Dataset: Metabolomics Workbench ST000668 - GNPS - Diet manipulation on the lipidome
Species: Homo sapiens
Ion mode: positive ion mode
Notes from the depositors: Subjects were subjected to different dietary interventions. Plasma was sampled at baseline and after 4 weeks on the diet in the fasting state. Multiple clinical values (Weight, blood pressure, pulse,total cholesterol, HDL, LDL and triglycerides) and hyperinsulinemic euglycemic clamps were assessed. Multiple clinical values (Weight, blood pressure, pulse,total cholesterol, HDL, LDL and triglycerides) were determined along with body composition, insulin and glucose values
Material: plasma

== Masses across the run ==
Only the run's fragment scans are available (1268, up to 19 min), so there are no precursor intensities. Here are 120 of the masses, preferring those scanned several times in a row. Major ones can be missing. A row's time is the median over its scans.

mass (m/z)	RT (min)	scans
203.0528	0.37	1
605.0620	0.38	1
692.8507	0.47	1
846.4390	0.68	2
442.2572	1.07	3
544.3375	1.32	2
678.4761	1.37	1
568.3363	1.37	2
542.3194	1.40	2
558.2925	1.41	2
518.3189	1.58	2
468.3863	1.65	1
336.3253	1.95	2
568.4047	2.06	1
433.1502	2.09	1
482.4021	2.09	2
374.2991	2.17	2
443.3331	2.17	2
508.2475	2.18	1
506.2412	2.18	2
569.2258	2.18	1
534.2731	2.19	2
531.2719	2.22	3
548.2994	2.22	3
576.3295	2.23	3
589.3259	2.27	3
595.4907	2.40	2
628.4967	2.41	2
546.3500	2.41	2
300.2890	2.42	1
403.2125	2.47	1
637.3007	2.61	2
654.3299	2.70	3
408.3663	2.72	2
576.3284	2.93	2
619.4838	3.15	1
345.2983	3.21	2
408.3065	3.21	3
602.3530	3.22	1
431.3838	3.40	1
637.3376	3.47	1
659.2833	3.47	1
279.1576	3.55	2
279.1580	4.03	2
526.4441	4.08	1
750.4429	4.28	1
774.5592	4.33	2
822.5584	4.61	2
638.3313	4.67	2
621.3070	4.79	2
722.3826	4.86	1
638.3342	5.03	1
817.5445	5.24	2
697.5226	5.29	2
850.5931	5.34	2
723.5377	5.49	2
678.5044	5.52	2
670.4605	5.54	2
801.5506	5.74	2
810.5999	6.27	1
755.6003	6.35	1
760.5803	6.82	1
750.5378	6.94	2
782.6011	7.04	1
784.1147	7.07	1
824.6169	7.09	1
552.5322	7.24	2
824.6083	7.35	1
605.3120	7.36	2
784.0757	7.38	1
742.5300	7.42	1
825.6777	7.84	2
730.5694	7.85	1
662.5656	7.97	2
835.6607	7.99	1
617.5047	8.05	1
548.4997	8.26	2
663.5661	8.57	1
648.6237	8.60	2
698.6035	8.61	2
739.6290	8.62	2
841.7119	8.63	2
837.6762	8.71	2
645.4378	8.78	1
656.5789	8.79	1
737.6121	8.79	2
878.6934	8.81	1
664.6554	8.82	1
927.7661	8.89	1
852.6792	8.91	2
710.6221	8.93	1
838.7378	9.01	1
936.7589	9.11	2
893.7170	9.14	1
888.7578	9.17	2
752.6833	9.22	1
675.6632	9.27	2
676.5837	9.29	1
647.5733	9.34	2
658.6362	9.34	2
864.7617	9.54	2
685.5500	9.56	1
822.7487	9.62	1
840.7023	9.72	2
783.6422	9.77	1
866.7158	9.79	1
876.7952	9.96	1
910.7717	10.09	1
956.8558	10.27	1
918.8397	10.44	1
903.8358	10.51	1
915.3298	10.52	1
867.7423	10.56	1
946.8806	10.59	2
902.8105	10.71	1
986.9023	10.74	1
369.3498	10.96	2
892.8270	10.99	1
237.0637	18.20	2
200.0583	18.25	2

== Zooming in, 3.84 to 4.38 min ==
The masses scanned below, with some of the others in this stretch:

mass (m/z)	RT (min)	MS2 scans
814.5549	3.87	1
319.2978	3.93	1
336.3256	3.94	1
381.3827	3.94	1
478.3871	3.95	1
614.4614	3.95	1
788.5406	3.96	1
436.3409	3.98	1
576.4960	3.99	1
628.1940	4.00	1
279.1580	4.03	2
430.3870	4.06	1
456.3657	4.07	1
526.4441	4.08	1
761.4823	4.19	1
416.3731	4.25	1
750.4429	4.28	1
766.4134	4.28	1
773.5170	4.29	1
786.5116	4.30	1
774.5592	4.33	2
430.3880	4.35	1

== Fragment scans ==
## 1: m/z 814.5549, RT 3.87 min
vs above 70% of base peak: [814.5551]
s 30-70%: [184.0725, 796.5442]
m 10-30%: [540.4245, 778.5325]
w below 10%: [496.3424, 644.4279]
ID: Best ion formula, uncertain: C44H81NO10P+. Likely class: Glycerophospholipids.
Peak assignments: 814.5551 C44H81NO10P+ (precursor) | 796.5442 C44H79NO9P+ (loss of H2O) | 778.5325 C44H77NO8P+ (loss of 2 H2O) | 644.4279 C34H63NO8P+ (loss of C10H18O2) | 540.4245 C31H58NO6+ | 184.0725 C5H15NO4P+

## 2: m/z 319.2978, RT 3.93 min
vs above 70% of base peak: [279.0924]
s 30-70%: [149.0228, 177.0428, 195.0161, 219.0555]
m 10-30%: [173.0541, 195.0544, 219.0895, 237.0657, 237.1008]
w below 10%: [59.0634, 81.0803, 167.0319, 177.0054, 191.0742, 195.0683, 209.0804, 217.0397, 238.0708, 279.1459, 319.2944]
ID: Best ion formula, uncertain: C22H39O+. Another ion of the same compound would help confirm this. Much of the strong signal is not assigned to this ion.

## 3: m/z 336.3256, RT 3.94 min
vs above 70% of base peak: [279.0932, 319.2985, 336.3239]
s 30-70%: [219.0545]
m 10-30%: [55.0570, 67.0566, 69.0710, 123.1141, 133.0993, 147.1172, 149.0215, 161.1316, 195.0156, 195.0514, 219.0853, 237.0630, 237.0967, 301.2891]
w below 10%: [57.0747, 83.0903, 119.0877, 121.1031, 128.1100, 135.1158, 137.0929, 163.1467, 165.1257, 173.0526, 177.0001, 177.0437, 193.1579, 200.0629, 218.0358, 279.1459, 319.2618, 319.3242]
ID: Best ion formula, uncertain: C22H42NO+. A better scan would help confirm this. Much of the strong signal is not assigned to this ion.

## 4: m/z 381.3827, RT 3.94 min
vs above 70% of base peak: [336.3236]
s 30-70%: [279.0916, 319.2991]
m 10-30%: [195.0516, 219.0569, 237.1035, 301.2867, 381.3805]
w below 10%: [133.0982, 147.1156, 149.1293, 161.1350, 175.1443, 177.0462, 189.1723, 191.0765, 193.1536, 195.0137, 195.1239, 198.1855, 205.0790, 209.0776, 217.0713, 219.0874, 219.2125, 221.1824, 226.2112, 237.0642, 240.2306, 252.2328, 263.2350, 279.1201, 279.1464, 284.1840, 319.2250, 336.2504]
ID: Composition C24H49N2O+; not identified further. A better scan would help confirm this.

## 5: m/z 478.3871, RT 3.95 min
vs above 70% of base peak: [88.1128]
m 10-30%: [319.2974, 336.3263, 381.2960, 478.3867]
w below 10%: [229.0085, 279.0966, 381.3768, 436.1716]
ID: Composition C29H52NO4+; not identified further. A better scan would help confirm this.
Peak assignments: 478.3867 C29H52NO4+ (precursor) | 336.3263 C22H42NO+ (loss of C7H10O3) | 319.2974 C22H39O+ (loss of C7H13NO3) | 88.1128 C5H14N+

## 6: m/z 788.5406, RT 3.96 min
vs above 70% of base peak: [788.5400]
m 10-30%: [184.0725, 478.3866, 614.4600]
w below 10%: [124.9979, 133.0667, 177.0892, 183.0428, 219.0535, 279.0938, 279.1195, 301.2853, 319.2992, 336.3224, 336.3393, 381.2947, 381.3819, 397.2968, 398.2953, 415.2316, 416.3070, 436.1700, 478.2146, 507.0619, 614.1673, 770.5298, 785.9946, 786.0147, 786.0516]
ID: Best ion formula, uncertain: C42H79NO10P+. A better scan would help confirm this.
Peak assignments: 788.5400 C42H79NO10P+ (precursor) | 770.5298 C42H77NO9P+ (loss of H2O) | 478.3866 C29H52NO4+ | 319.2992 C22H39O+ | 184.0725 C5H15NO4P+

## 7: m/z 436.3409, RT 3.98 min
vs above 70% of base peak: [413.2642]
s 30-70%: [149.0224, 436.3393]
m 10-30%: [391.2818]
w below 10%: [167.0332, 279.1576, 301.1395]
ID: Best ion formula, uncertain: C26H46NO4+. May be an in-source fragment.

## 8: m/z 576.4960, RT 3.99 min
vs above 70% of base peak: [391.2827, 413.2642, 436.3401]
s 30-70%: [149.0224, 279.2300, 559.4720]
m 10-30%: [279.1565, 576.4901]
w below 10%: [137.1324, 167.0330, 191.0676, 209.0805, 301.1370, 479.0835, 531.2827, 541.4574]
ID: Composition C36H66NO4+; not identified further.
Peak assignments: 559.4720 C36H63O4+ (loss of NH3) | 436.3401 C26H46NO4+ (loss of C10H20) | 391.2827 C24H39O4+ (loss of C12H27N) | 279.2300 C18H31O2+ | 209.0805 C11H13O4+ | 167.0330 C8H7O4+ | 149.0224 C8H5O3+

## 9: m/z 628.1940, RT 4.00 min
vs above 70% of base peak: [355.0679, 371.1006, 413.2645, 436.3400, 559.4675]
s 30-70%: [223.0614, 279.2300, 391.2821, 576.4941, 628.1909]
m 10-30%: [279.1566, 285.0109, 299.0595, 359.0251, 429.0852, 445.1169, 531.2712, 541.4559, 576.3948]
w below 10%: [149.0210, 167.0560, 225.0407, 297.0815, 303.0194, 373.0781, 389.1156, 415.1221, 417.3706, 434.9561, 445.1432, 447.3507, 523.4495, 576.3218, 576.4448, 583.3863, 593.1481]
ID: Reads as siloxane background ion. A better scan would help confirm this.

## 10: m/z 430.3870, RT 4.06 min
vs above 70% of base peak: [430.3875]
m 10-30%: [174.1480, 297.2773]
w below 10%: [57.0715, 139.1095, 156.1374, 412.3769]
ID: Composition C25H52NO4+; not identified further.
Peak assignments: 430.3875 C25H52NO4+ (precursor) | 297.2773 C19H37O2+ (loss of C6H15NO2) | 174.1480 C9H20NO2+ | 156.1374 C9H18NO+

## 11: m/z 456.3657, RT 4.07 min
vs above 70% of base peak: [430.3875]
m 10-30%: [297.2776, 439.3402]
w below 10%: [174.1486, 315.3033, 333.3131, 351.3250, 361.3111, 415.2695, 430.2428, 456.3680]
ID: Best ion formula, uncertain: C26H50NO5+. A better scan would help confirm this. Much of the strong signal is not assigned to this ion.

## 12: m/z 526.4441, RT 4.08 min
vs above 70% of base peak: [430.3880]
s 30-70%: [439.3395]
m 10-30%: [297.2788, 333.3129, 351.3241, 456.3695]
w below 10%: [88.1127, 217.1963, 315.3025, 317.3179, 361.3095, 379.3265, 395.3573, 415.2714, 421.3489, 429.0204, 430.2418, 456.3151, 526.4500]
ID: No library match. Ranked ion formulas (unconfirmed): C31H60NO5+, score 0.84. Assuming C31H60NO5+: fragments: 439.3395 C26H47O5+, 430.3880 C25H52NO4+, 351.3241 C23H43O2+, 333.3129 C23H41O+, 297.2788 C19H37O2+.

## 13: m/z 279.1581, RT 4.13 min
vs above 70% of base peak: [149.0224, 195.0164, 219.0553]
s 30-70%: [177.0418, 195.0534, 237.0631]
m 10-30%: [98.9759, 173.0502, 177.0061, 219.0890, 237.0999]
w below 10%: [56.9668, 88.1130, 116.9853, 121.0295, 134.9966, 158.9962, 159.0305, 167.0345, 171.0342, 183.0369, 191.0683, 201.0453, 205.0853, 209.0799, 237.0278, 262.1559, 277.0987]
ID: Composition C16H23O4+; not identified further. Much of the strong signal is not assigned to this ion.

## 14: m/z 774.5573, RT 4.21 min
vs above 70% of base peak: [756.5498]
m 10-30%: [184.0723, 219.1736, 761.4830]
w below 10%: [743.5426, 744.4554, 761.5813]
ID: Tentatively the lipid PC 34:2;O (C42H80NO9P, [M+H]+).
Peak assignments: 756.5498 C42H79NO8P+ (loss of H2O) | 219.1736 C15H23O+ | 184.0723 C5H15NO4P+

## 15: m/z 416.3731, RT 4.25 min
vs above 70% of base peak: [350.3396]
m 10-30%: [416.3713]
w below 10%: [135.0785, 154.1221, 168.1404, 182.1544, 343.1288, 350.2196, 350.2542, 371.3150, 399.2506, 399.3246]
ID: Best ion formula, uncertain: C24H50NO4+. A better scan would help confirm this.
Peak assignments: 416.3713 C24H50NO4+ (precursor) | 350.3396 C23H44NO+

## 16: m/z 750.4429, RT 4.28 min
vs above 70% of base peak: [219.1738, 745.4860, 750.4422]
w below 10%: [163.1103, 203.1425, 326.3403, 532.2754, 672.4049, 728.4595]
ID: Best ion formula, uncertain: C44H61N3NaO6+.
Structure candidates for C44H61N3O6 [M+Na]+, most likely first: CC(C)(C)c1cc(Cn2c(=O)n(Cc3cc(C(C)(C)C)c(O)c(C(C)(C)C)c3)c(=O)n(Cc3cc(C(C)(C)C)c(O)c(C(C)(C)C)c3)c2=O)ccc1O 0.43 | other 0.57
Peak assignments: 750.4422 C44H61N3NaO6+ (precursor) | 219.1738 C15H23O+

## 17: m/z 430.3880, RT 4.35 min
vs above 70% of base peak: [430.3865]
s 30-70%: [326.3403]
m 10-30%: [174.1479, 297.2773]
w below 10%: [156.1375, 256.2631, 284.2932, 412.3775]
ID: Likely formula C25H51NO4 ([M+H]+, ion C25H52NO4+).
Peak assignments: 430.3865 C25H52NO4+ (precursor) | 326.3403 C21H44NO+ (loss of C4H8O3) | 297.2773 C19H37O2+ (loss of C6H15NO2) | 284.2932 C18H38NO+ (loss of C7H14O3) | 174.1479 C9H20NO2+ | 156.1375 C9H18NO+

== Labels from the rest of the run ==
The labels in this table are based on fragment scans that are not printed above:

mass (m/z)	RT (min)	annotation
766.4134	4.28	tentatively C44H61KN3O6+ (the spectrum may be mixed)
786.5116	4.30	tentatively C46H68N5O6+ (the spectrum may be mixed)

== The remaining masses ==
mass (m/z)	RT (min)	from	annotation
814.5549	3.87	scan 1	tentatively C44H81NO10P+
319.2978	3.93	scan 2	tentatively C22H39O+ (the spectrum may be mixed)
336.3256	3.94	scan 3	tentatively C22H42NO+ (the spectrum may be mixed)
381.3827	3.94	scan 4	probably C24H49N2O+
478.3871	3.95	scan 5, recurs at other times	probably C29H52NO4+ (perhaps background, or a peak's tail)
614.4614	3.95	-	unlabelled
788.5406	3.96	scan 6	tentatively C42H79NO10P+
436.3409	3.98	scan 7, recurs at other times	tentatively C26H46NO4+ (perhaps background, or a peak's tail)
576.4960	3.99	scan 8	C36H66NO4+
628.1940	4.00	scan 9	probably a siloxane background ion
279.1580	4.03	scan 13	probably C16H23O4+ (the spectrum may be mixed)
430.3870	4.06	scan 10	C25H52NO4+
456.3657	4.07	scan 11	tentatively C26H50NO5+ (the spectrum may be mixed)
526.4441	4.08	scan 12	unlabelled
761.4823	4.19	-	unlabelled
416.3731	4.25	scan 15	tentatively C24H50NO4+
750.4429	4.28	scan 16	tentatively C44H61N3NaO6+
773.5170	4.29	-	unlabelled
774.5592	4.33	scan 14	tentatively PC 34:2;O, C42H80NO9P [M+H]+
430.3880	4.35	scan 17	probably C25H51NO4 [M+H]+